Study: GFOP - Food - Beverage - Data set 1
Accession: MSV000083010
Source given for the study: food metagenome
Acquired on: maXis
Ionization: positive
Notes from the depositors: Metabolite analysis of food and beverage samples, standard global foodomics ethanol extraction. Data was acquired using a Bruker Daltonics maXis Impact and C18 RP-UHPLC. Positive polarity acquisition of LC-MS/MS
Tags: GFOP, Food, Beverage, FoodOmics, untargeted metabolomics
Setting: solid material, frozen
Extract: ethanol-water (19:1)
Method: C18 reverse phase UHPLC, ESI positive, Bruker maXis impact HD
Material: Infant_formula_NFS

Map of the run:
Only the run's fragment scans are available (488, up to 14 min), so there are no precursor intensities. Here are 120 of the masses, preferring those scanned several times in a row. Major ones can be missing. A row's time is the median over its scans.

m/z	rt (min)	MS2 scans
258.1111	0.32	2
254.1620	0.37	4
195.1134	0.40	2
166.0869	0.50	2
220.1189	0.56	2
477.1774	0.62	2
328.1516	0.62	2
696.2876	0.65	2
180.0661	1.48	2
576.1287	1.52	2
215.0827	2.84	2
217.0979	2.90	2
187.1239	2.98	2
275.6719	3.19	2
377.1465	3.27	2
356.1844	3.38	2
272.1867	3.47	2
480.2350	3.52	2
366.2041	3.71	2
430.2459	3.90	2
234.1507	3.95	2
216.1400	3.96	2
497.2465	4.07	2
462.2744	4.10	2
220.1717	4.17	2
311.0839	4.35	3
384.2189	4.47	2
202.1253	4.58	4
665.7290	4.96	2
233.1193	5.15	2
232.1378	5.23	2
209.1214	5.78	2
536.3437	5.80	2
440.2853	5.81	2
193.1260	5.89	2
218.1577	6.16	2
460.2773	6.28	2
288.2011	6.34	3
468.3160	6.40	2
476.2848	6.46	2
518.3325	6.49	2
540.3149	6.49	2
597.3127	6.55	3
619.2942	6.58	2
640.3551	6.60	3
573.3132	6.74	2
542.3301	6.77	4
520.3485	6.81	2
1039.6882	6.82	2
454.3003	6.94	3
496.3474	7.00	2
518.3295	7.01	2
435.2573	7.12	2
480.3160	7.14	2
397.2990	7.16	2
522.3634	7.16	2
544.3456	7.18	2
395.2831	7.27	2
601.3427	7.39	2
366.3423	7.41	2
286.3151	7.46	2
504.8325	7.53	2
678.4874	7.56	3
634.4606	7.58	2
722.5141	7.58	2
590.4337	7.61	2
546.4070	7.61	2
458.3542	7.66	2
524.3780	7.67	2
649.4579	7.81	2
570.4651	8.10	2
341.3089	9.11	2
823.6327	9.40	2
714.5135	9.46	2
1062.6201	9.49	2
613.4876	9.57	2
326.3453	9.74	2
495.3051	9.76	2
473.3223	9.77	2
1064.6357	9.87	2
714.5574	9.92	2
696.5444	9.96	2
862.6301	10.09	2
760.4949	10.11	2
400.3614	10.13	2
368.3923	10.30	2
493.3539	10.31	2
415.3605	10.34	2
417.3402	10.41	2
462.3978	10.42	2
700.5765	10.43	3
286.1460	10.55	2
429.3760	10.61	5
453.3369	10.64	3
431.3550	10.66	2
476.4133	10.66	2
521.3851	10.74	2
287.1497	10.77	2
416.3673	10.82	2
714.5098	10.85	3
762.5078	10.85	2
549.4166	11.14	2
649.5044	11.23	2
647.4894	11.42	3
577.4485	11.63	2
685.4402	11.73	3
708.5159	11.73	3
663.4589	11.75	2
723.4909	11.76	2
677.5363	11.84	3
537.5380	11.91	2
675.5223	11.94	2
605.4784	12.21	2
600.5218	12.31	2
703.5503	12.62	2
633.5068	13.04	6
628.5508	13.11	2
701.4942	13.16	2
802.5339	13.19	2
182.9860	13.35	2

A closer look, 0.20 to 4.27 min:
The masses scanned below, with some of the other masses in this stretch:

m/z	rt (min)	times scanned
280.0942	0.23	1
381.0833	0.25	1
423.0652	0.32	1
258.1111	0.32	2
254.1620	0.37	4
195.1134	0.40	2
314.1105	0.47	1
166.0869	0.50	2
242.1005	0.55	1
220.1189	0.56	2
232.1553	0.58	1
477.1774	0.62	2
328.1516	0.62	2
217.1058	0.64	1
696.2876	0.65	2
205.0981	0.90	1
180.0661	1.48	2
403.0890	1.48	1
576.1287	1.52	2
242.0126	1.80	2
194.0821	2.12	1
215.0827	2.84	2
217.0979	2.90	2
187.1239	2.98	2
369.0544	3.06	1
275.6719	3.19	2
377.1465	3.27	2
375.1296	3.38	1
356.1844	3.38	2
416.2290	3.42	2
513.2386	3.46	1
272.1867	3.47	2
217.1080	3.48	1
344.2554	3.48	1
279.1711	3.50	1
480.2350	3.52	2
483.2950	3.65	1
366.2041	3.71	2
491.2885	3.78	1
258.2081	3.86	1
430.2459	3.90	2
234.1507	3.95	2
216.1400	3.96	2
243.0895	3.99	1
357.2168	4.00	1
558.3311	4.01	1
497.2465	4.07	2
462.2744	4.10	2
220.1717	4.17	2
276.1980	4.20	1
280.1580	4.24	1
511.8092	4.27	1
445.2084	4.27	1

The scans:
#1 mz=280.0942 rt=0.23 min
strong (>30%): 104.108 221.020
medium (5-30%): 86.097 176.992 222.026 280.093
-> C8H20NO6P, seen as [M+Na]+; assigned to Glycero-3-phosphocholine, C[N+](C)(C)CCOP(=O)([O-])OCC(O)CO. (p = 0.97). Class: Glycerophospholipids.
Annotated peaks:
m/z 86.097 C5H12N+
m/z 104.108 C5H14NO+ choline
m/z 176.992 C3H7NaO5P+
m/z 221.020 C5H11NaO6P+ (piece *CCOP(=O)([O-])OCC(O)CO)
m/z 280.093 precursor
Candidates for C8H20NO6P [M+Na]+, with the chance of each:
Glycero-3-phosphocholine, C[N+](C)(C)CCOP(=O)([O-])OCC(O)CO (97%)
not listed (3%)

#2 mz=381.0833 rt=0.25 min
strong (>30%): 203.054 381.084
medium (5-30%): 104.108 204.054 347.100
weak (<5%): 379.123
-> Ion formula C15H18NaO10+; adduct and structure open. A better scan would help confirm this. (p = 0.91)

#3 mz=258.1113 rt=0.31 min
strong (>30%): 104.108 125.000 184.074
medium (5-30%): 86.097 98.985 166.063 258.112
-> [M+H]+ of Glycero-3-phosphocholine (C8H20NO6P); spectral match. C[N+](C)(C)CCOP(=O)([O-])OCC(O)CO. Belongs to Lipids and lipid-like molecules > Glycerophospholipids.
Annotated peaks:
m/z 86.097 C5H12N+
m/z 98.985 H4O4P+
m/z 104.108 C5H14NO+ choline
m/z 125.000 C2H6O4P+
m/z 166.063 C5H13NO3P+ (piece *P(=O)([O-])OCC[N+](C)(C)C)
m/z 184.074 C5H15NO4P+ phosphocholine head group
m/z 258.112 precursor

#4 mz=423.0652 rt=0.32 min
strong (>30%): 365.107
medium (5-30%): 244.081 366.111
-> Tentative formulas, best first: C14H21ClNaO11+ 0.09. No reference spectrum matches.

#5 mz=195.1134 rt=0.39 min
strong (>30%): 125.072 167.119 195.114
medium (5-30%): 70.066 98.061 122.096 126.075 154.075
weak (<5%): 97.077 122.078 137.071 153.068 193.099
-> C10H15N2O2+; most likely C10H14N2O2 as [M+H]+. No structure assigned. (p = 0.97). Class: Carboxylic acids and derivatives.
Annotated peaks:
m/z 70.066 C4H8N+
m/z 97.077 C5H9N2+ loss of C5H6O2
m/z 98.061 C5H8NO+ loss of C5H7NO
m/z 122.096 C8H12N+ loss of C2H3NO2
m/z 125.072 C6H9N2O+ loss of C4H6O
m/z 137.071 C7H9N2O+ loss of C3H6O
m/z 153.068 C7H9N2O2+ loss of C3H6
m/z 167.119 C9H15N2O+ loss of CO
m/z 195.114 precursor
Candidates for C10H14N2O2 [M+H]+, with the chance of each:
O=C1C2CCCN2C(=O)C2CCCN12 (28%)
C=CCC1NC(=O)C2CCCN2C1=O (18%)
not listed (54%)

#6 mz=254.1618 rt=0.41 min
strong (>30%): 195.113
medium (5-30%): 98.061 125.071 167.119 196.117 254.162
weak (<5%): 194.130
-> Tentatively Verpacamide A, NC(N)=NCCCC1NC(=O)C2CCCN2C1=O or a related isomer (C11H19N5O2, [M+H]+). (p = 0.58). Class: Carboxylic acids and derivatives.
Annotated peaks:
m/z 98.061 C5H8NO+
m/z 125.071 C6H9N2O+
m/z 167.119 C9H15N2O+ loss of C2H5N3O
m/z 194.130 C10H16N3O+ loss of CH4N2O
m/z 195.113 C10H15N2O2+ loss of CH5N3
m/z 254.162 precursor

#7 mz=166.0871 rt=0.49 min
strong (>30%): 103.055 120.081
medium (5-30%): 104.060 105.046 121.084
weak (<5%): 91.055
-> [M+H]+ of Phenylalanine (C9H11NO2); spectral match. NC(Cc1ccccc1)C(=O)O. Class: Carboxylic acids and derivatives.
Annotated peaks:
m/z 91.055 C7H7+ benzyl/tropylium
m/z 103.055 C8H7+ loss of CH5NO2
m/z 120.081 C8H10N+ phenylalanine immonium

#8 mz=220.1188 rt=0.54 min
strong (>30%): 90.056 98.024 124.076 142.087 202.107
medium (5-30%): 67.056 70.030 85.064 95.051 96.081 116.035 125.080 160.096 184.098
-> Level 3: C9H17NO5 | [M+H]+ | pantothenic acid or isomer | C(CNC(=O)C(O)C(C)(C)CO)C(=O)O. Class: Organooxygen compounds.
Annotated peaks:
m/z 67.056 C5H7+
m/z 70.030 C3H4NO+
m/z 85.064 C5H9O+
m/z 90.056 C3H8NO2+
m/z 95.051 C6H7O+
m/z 96.081 C6H10N+
m/z 98.024 C4H4NO2+
m/z 116.035 C4H6NO3+
m/z 124.076 C7H10NO+
m/z 142.087 C7H12NO2+ loss of C2H6O3
m/z 160.096 C7H14NO3+ loss of C2H4O2
m/z 184.098 C9H14NO3+ loss of 2 H2O
m/z 202.107 C9H16NO4+ loss of H2O

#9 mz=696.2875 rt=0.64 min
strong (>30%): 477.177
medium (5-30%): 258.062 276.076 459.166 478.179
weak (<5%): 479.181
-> Tentative formulas, best first: C33H46NO15+ 0.22. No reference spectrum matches.

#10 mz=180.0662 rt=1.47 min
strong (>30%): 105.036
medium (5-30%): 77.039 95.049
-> Ion formula C9H10NO3+; adduct and structure open. (p = 1.00). Class: Benzene and substituted derivatives.
Annotated peaks:
m/z 77.039 C6H5+
m/z 95.049 C6H7O+ loss of C3H3NO2
m/z 105.036 C7H5O+ loss of C2H5NO2

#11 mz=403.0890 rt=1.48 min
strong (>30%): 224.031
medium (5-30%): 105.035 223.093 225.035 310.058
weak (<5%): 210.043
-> Tentative formulas, best first: C15H20N2O9P+ 0.10. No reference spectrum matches.

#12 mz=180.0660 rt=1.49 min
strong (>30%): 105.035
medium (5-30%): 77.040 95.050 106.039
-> Ion formula C9H10NO3+; adduct and structure open. (p = 1.00). Class: Benzene and substituted derivatives.
Annotated peaks:
m/z 77.040 C6H5+
m/z 95.050 C6H7O+ loss of C3H3NO2
m/z 105.035 C7H5O+ loss of C2H5NO2

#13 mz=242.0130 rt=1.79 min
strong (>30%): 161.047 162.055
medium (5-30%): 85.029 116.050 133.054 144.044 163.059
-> C9H8NO5S+; most likely C9H7NO5S as [M+H]+. No structure assigned. (p = 0.98).
Annotated peaks:
m/z 85.029 C4H5O2+
m/z 116.050 C8H6N+
m/z 144.044 C9H6NO+ loss of H2O4S
m/z 162.055 C9H8NO2+ loss of SO3
Candidates for C9H7NO5S [M+H]+, with the chance of each:
(2-oxo-1H-quinolin-8-yl) hydrogen sulfate, O=c1ccc2cccc(OS(=O)(=O)O)c2[nH]1 (24%)
(8-hydroxyquinolin-5-yl) hydrogen sulfate, O=S(=O)(O)Oc1ccc(O)c2ncccc12 (10%)
2,8-Quinolinediol 2-sulfate, O=S(=O)(O)Oc1ccc2cccc(O)c2n1 (3%)
not listed (63%)

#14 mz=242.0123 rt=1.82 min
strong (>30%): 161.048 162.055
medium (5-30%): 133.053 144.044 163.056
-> C9H8NO5S+; most likely C9H7NO5S as [M+H]+. No structure assigned. (p = 0.98).
Annotated peaks:
m/z 144.044 C9H6NO+ loss of H2O4S
m/z 162.055 C9H8NO2+ loss of SO3
Candidates for C9H7NO5S [M+H]+, with the chance of each:
(2-oxo-1H-quinolin-8-yl) hydrogen sulfate, O=c1ccc2cccc(OS(=O)(=O)O)c2[nH]1 (24%)
(8-hydroxyquinolin-5-yl) hydrogen sulfate, O=S(=O)(O)Oc1ccc(O)c2ncccc12 (10%)
2,8-Quinolinediol 2-sulfate, O=S(=O)(O)Oc1ccc2cccc(O)c2n1 (3%)
not listed (63%)

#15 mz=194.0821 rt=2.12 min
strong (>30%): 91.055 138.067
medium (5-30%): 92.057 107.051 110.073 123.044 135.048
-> Ion formula C10H12NO3+; adduct and structure open. (p = 0.99).
Annotated peaks:
m/z 91.055 C7H7+
m/z 107.051 C7H7O+ loss of C3H5NO2
m/z 123.044 C7H7O2+ loss of C3H5NO

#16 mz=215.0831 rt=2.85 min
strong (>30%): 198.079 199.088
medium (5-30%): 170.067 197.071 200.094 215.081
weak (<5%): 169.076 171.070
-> C12H11N2O2+; most likely C12H10N2O2 as [M+H]+. No structure assigned. (p = 0.87).
Annotated peaks:
m/z 169.076 C11H9N2+ loss of CH2O2
m/z 197.071 C12H9N2O+ loss of H2O
m/z 215.081 precursor
Candidates for C12H10N2O2 [M+H]+, with the chance of each:
Cc1c2[nH]c3cc(O)ccc3c2cc[n+]1[O-] (in silico) (8%)
10-oxido-10,10a-dihydro-5H-phenazin-10-ium-1-one, O=C1C=CC=C2Nc3ccccc3[NH+]([O-])C12 (5%)
5-hydroxy-10H-phenazin-1-ol, Oc1cccc2c1Nc1ccccc1N2O (4%)
4-amino-9-hydroxycarbazol-1-ol, Nc1ccc(O)c2c1c1ccccc1n2O (4%)
not listed (79%)

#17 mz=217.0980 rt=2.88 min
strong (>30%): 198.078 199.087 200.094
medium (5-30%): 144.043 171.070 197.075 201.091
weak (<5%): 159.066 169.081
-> C12H13N2O2+; most likely C12H12N2O2 as [M+H]+. No structure assigned. (p = 0.87).
Annotated peaks:
m/z 199.087 C12H11N2O+ loss of H2O
Candidates for C12H12N2O2 [M+H]+, with the chance of each:
2-[(E)-hydroxyiminomethyl]-5,7-dimethylquinolin-8-ol, Cc1cc(C)c2ccc(C=NO)nc2c1O (12%)
ON=C1CCc2cc3c(cc21)C(=NO)CC3 (5%)
3-hydroxyimino-4-methyl-1,2-dihydrocyclopenta[b]indol-7-ol, Cn1c2c(c3cc(O)ccc31)CCC2=NO (3%)
not listed (80%)

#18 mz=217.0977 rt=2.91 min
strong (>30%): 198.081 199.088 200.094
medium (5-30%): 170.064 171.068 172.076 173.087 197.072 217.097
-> C12H13N2O2+; most likely C12H12N2O2 as [M+H]+. No structure assigned. (p = 0.88).
Annotated peaks:
m/z 172.076 C11H10NO+ loss of CH3NO
m/z 199.088 C12H11N2O+ loss of H2O
m/z 217.097 precursor
Candidates for C12H12N2O2 [M+H]+, with the chance of each:
2-[(E)-hydroxyiminomethyl]-5,7-dimethylquinolin-8-ol, Cc1cc(C)c2ccc(C=NO)nc2c1O (12%)
ON=C1CCc2cc3c(cc21)C(=NO)CC3 (5%)
3-hydroxyimino-4-methyl-1,2-dihydrocyclopenta[b]indol-7-ol, Cn1c2c(c3cc(O)ccc31)CCC2=NO (3%)
not listed (80%)

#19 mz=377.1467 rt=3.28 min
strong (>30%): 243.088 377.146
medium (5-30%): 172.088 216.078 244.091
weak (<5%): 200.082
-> Neutral formula C17H20N4O6 ([M+H]+); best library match Riboflavin, SMILES Cc1cc2nc3c(=O)[nH]c(=O)nc-3n(CC(O)C(O)C(O)CO)c2cc1C. Class: Organoheterocyclic compounds / Pteridines and derivatives.
Annotated peaks:
m/z 172.088 C10H10N3+
m/z 200.082 C11H10N3O+
m/z 377.146 precursor

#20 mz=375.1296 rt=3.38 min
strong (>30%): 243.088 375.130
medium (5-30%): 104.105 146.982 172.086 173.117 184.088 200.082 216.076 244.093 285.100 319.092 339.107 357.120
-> C17H19N4O6+; most likely C17H18N4O6 as [M+H]+. No structure assigned. (p = 0.95). Class: Pteridines and derivatives.
Annotated peaks:
m/z 184.088 C11H10N3+
m/z 200.082 C11H10N3O+
m/z 285.100 C14H13N4O3+ loss of C3H6O3
m/z 319.092 C15H15N2O6+ loss of C2H4N2
m/z 339.107 C17H15N4O4+ loss of 2 H2O
m/z 357.120 C17H17N4O5+ loss of H2O
m/z 375.130 precursor
Candidates for C17H18N4O6 [M+H]+, with the chance of each:
Cc1cc2nc3c(=O)[nH]c(=O)nc-3n(CC(O)C(O)C(=O)CO)c2cc1C (27%)
Cc1cc2nc3c(=O)[nH]c(=O)nc-3n(CC3OC(O)C(O)C3O)c2cc1C (6%)
not listed (67%)

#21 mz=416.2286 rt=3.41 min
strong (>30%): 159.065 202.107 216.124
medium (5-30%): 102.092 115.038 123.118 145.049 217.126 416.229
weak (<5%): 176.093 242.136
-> C20H34NO8+; most likely C20H33NO8 as [M+H]+. No structure assigned. (p = 0.98).
Annotated peaks:
m/z 102.092 C5H12NO+
m/z 115.038 C5H7O3+
m/z 123.118 C9H15+
m/z 145.049 C6H9O4+
m/z 159.065 C7H11O4+
m/z 176.093 C7H14NO4+
m/z 202.107 C9H16NO4+
m/z 216.124 C10H18NO4+
m/z 416.229 precursor
Candidates for C20H33NO8 [M+H]+, with the chance of each:
COC(=O)CCC(=O)OCCN1C(C)(C)CC(OC(=O)CCC(=O)O)CC1(C)C (in silico) (17%)
not listed (83%)

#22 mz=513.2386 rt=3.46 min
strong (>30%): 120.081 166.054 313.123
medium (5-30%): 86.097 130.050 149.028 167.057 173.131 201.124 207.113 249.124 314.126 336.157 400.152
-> C23H37N4O7S+; most likely C23H36N4O7S as [M+H]+. No structure assigned. (p = 0.97). Class: Polypeptides.
Annotated peaks:
m/z 86.097 C5H12N+
m/z 120.081 C8H10N+
m/z 130.050 C5H8NO3+
m/z 149.028 C5H9O3S+
m/z 166.054 C5H12NO3S+
m/z 173.131 C8H17N2O2+
m/z 201.124 C9H17N2O3+
m/z 207.113 C11H15N2O2+
m/z 400.152 C17H26N3O6S+
Candidates for C23H36N4O7S [M+H]+, with the chance of each:
CC(C)CC(N)C(=O)NC(CO)C(=O)NC(Cc1ccccc1)C(=O)NC(CCS(C)=O)C(=O)O (in silico) (8%)
CCC(C)C(N)C(=O)NC(CO)C(=O)NC(Cc1ccccc1)C(=O)NC(CCS(C)=O)C(=O)O (in silico) (7%)
not listed (85%)

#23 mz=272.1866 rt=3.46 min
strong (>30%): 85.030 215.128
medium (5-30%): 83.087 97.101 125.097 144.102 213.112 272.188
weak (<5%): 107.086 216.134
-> Ion formula C14H26NO4+; adduct and structure open. (p = 0.94). Class: Fatty Acyls. A better scan would help confirm this.
Annotated peaks:
m/z 83.087 C6H11+
m/z 85.030 C4H5O2+
m/z 97.101 C7H13+
m/z 107.086 C8H11+
m/z 125.097 C8H13O+
m/z 144.102 C7H14NO2+
m/z 213.112 C11H17O4+ loss of C3H9N
m/z 215.128 C11H19O4+ loss of C3H7N
m/z 272.188 precursor

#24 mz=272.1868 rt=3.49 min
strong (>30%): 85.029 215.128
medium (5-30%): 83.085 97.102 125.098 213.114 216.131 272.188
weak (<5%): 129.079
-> Lipid: CAR 7:1 (C14H25NO4, [M+H]+).
Annotated peaks:
m/z 83.085 C6H11+
m/z 85.029 C4H5O2+
m/z 97.102 C7H13+
m/z 125.098 C8H13O+
m/z 213.114 C11H17O4+ loss of C3H9N
m/z 215.128 C11H19O4+ loss of C3H7N
m/z 272.188 precursor

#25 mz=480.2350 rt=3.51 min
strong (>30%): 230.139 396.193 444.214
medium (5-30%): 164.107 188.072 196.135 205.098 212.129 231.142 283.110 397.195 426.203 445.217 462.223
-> C23H34N3O8+; most likely C23H33N3O8 as [M+H]+. No structure assigned. (p = 0.94). Class: Carboxylic acids and derivatives.
Annotated peaks:
m/z 164.107 C10H14NO+
m/z 188.072 C11H10NO2+
m/z 196.135 C11H18NO2+
m/z 205.098 C11H13N2O2+
m/z 212.129 C11H18NO3+
m/z 230.139 C11H20NO4+
m/z 396.193 C22H26N3O4+
m/z 426.203 C23H28N3O5+ loss of 3 H2O
m/z 444.214 C23H30N3O6+ loss of 2 H2O
m/z 462.223 C23H32N3O7+ loss of H2O
Candidates for C23H33N3O8 [M+H]+, with the chance of each:
CC(C)CC(NCC(=O)C(O)C(O)C(O)CO)C(=O)NC(Cc1c[nH]c2ccccc12)C(=O)O (in silico) (15%)
CCC(C)C(NCC(=O)C(O)C(O)C(O)CO)C(=O)NC(Cc1c[nH]c2ccccc12)C(=O)O (in silico) (4%)
not listed (81%)

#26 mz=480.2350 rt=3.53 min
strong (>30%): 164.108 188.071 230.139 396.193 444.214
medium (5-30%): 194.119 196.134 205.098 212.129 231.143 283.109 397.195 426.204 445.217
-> C23H34N3O8+; most likely C23H33N3O8 as [M+H]+. No structure assigned. (p = 0.94). Class: Carboxylic acids and derivatives.
Annotated peaks:
m/z 164.108 C10H14NO+
m/z 188.071 C11H10NO2+
m/z 194.119 C11H16NO2+
m/z 196.134 C11H18NO2+
m/z 205.098 C11H13N2O2+
m/z 212.129 C11H18NO3+
m/z 230.139 C11H20NO4+
m/z 396.193 C22H26N3O4+
m/z 426.204 C23H28N3O5+ loss of 3 H2O
m/z 444.214 C23H30N3O6+ loss of 2 H2O
Candidates for C23H33N3O8 [M+H]+, with the chance of each:
CC(C)CC(NCC(=O)C(O)C(O)C(O)CO)C(=O)NC(Cc1c[nH]c2ccccc12)C(=O)O (in silico) (15%)
CCC(C)C(NCC(=O)C(O)C(O)C(O)CO)C(=O)NC(Cc1c[nH]c2ccccc12)C(=O)O (in silico) (4%)
not listed (81%)

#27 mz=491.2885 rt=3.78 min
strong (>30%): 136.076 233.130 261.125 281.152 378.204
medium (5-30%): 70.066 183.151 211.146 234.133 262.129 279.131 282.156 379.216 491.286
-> C25H39N4O6+; most likely C25H38N4O6 as [M+H]+. No structure assigned. (p = 0.99). Class: Polypeptides.
Annotated peaks:
m/z 70.066 C4H8N+
m/z 136.076 C8H10NO+
m/z 183.151 C10H19N2O+
m/z 211.146 C11H19N2O2+
m/z 233.130 C13H17N2O2+
m/z 261.125 C14H17N2O3+
m/z 279.131 C9H19N4O6+
m/z 378.204 C19H28N3O5+
m/z 491.286 precursor
Candidates for C25H38N4O6 [M+H]+, with the chance of each:
CCC(C)C(N)C(=O)N1CCCC1C(=O)NC(Cc1ccc(O)cc1)C(=O)NC(C(=O)O)C(C)C (in silico) (11%)
CC(C)CC(N)C(=O)N1CCCC1C(=O)NC(Cc1ccc(O)cc1)C(=O)NC(C(=O)O)C(C)C (in silico) (8%)
not listed (81%)

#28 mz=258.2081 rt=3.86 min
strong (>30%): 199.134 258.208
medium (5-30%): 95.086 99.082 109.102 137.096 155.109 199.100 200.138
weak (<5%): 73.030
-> Ion formula C14H28NO3+; adduct and structure open. (p = 0.95).
Annotated peaks:
m/z 73.030 C3H5O2+
m/z 95.086 C7H11+
m/z 99.082 C6H11O+
m/z 109.102 C8H13+
m/z 137.096 C9H13O+
m/z 155.109 C9H15O2+
m/z 199.134 C11H19O3+ loss of C3H9N
m/z 258.208 precursor
Candidates for C14H28NO3 [M]+, with the chance of each:
CC(=O)CCCCCCC(=O)OCC[N+](C)(C)C (in silico) (12%)
C[N+](C)(C)CCOC(=O)CCCCCCCC=O (in silico) (5%)
not listed (83%)

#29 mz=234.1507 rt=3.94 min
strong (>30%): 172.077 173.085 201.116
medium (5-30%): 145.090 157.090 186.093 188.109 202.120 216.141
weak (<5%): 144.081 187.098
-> Ion formula C14H20NO2+; adduct and structure open. (p = 1.00). Class: Indoles and derivatives.
Annotated peaks:
m/z 144.081 C10H10N+ loss of C4H10O2
m/z 172.077 C11H10NO+
m/z 186.093 C12H12NO+
m/z 188.109 C12H14NO+ loss of C2H6O
m/z 216.141 C14H18NO+ loss of H2O

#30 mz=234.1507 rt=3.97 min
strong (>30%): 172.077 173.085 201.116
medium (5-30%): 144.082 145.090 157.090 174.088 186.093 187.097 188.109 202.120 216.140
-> Ion formula C14H20NO2+; adduct and structure open. (p = 1.00). Class: Indoles and derivatives.
Annotated peaks:
m/z 144.082 C10H10N+ loss of C4H10O2
m/z 172.077 C11H10NO+
m/z 186.093 C12H12NO+
m/z 188.109 C12H14NO+ loss of C2H6O
m/z 216.140 C14H18NO+ loss of H2O

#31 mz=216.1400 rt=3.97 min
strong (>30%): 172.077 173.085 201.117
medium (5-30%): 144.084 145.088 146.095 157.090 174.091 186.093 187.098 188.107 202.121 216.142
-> Ion formula C14H18NO+; adduct and structure open. (p = 0.98).
Annotated peaks:
m/z 172.077 C11H10NO+ loss of C3H8
m/z 186.093 C12H12NO+ loss of C2H6
m/z 188.107 C12H14NO+ loss of C2H4
m/z 216.142 precursor

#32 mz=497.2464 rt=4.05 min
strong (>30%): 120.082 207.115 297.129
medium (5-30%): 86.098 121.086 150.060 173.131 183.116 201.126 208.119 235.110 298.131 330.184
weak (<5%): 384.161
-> C23H37N4O6S+; most likely C23H36N4O6S as [M+H]+. No structure assigned. (p = 0.99). Class: Polypeptides.
Annotated peaks:
m/z 86.098 C5H12N+
m/z 120.082 C8H10N+
m/z 150.060 C5H12NO2S+
m/z 173.131 C8H17N2O2+
m/z 201.126 C9H17N2O3+
m/z 207.115 C11H15N2O2+
m/z 235.110 C12H15N2O3+
m/z 297.129 C14H21N2O3S+
Candidates for C23H36N4O6S [M+H]+, with the chance of each:
CSCCC(NC(=O)C(Cc1ccccc1)NC(=O)C(CO)NC(=O)C(N)CC(C)C)C(=O)O (in silico) (17%)
CCC(C)C(N)C(=O)NC(CO)C(=O)NC(Cc1ccccc1)C(=O)NC(CCSC)C(=O)O (in silico) (6%)
not listed (77%)

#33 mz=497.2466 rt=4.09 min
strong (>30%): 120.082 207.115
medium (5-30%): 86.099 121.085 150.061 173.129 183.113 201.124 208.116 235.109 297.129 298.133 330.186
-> C23H37N4O6S+; most likely C23H36N4O6S as [M+H]+. No structure assigned. (p = 1.00). Class: Polypeptides.
Annotated peaks:
m/z 86.099 C5H12N+
m/z 120.082 C8H10N+
m/z 150.061 C5H12NO2S+
m/z 173.129 C8H17N2O2+
m/z 183.113 C9H15N2O2+
m/z 201.124 C9H17N2O3+
m/z 207.115 C11H15N2O2+
m/z 235.109 C12H15N2O3+
m/z 297.129 C14H21N2O3S+
Candidates for C23H36N4O6S [M+H]+, with the chance of each:
CSCCC(NC(=O)C(Cc1ccccc1)NC(=O)C(CO)NC(=O)C(N)CC(C)C)C(=O)O (in silico) (17%)
CCC(C)C(N)C(=O)NC(CO)C(=O)NC(Cc1ccccc1)C(=O)NC(CCSC)C(=O)O (in silico) (6%)
not listed (77%)

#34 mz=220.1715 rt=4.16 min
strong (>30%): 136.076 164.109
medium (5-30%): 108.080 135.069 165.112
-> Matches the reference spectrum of 6-Ethoxy-2,3,4-trimethyl-1,2,3,4-tetrahydroquinoline. Formula C14H21NO, ion [M+H]+, structure CCOc1ccc2c(c1)C(C)CC(C)(C)N2.
Annotated peaks:
m/z 108.080 C7H10N+
m/z 136.076 C8H10NO+ loss of C6H12
m/z 164.109 C10H14NO+ loss of C4H8

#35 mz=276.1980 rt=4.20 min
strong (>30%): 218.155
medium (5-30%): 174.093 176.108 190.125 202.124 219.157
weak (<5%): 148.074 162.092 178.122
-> C17H26NO2+; most likely C17H25NO2 as [M+H]+. No structure assigned. (p = 0.93).
Annotated peaks:
m/z 162.092 C10H12NO+
m/z 174.093 C11H12NO+
m/z 176.108 C11H14NO+
m/z 178.122 C11H16NO+ loss of C6H10O
m/z 190.125 C12H16NO+ loss of C5H10O
m/z 202.124 C13H16NO+ loss of C4H10O
m/z 218.155 C14H20NO+ loss of C3H6O

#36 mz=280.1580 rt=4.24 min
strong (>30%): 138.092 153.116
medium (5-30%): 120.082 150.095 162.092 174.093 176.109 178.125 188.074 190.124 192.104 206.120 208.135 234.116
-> Ion formula C15H22NO4+; adduct and structure open. (p = 0.99).
Annotated peaks:
m/z 120.082 C8H10N+
m/z 138.092 C8H12NO+
m/z 162.092 C10H12NO+
m/z 174.093 C11H12NO+
m/z 176.109 C11H14NO+
m/z 178.125 C11H16NO+
m/z 190.124 C12H16NO+ loss of C3H6O3
m/z 192.104 C11H14NO2+ loss of C4H8O2
m/z 206.120 C12H16NO2+ loss of C3H6O2
m/z 208.135 C12H18NO2+ loss of C3H4O2
m/z 234.116 C13H16NO3+ loss of C2H6O

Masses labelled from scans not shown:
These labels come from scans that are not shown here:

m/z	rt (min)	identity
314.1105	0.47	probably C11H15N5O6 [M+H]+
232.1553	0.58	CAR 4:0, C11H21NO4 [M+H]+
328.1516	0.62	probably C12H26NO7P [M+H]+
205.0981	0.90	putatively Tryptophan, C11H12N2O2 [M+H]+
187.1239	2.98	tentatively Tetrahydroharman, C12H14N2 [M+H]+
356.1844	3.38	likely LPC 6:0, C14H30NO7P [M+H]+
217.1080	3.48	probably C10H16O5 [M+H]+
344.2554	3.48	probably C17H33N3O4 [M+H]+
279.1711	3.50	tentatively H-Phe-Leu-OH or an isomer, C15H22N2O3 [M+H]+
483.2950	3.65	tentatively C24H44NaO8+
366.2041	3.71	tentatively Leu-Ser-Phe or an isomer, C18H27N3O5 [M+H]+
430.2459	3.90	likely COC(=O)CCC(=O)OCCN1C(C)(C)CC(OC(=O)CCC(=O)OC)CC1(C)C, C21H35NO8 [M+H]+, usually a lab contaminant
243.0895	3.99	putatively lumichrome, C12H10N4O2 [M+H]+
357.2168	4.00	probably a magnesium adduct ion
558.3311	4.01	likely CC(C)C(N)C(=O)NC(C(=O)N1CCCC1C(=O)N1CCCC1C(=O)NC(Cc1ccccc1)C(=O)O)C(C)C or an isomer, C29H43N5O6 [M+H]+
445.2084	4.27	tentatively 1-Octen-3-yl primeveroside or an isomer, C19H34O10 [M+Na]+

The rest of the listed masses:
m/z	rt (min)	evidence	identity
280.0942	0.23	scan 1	Glycero-3-phosphocholine, C8H20NO6P [M+Na]+
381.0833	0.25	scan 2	probably C15H18NaO10+
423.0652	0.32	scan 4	no label
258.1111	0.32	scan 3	putatively Glycero-3-phosphocholine, C8H20NO6P [M+H]+
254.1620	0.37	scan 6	tentatively Verpacamide A or an isomer, C11H19N5O2 [M+H]+
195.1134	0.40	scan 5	probably C10H14N2O2 [M+H]+
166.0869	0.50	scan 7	putatively Phenylalanine, C9H11NO2 [M+H]+
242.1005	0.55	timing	probably [M+Na]+ of the molecule that gives 220.1189 (tentatively pantothenic acid or an isomer)
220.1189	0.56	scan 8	tentatively pantothenic acid or an isomer, C9H17NO5 [M+H]+
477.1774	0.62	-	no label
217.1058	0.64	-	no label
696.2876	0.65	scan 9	no label
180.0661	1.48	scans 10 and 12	C9H10NO3+
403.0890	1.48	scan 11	no label
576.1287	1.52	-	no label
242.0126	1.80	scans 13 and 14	probably C9H7NO5S [M+H]+
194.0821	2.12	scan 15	C10H12NO3+
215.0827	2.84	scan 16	probably C12H10N2O2 [M+H]+
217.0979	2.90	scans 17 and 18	probably C12H12N2O2 [M+H]+
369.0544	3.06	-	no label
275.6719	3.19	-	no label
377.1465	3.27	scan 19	putatively Riboflavin, C17H20N4O6 [M+H]+
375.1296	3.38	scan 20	probably C17H18N4O6 [M+H]+
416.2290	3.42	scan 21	probably C20H33NO8 [M+H]+
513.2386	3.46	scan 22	probably C23H36N4O7S [M+H]+
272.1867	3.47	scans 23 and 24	CAR 7:1, C14H25NO4 [M+H]+
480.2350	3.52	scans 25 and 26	probably C23H33N3O8 [M+H]+
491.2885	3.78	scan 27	probably C25H38N4O6 [M+H]+
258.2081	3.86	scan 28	C14H28NO3+
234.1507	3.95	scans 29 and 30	C14H20NO2+
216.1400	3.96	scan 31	C14H18NO+
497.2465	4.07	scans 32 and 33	probably C23H36N4O6S [M+H]+
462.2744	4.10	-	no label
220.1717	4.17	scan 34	putatively 6-Ethoxy-2,3,4-trimethyl-1,2,3,4-tetrahydroquinoline, C14H21NO [M+H]+, usually a lab contaminant
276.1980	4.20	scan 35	probably C17H25NO2 [M+H]+
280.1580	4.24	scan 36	C15H22NO4+
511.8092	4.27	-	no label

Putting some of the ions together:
- At 0.56 min, 2 masses probably come from one molecule, tentatively pantothenic acid or an isomer (C9H17NO5): 220.1189 [M+H]+ and 242.1005 [M+Na]+.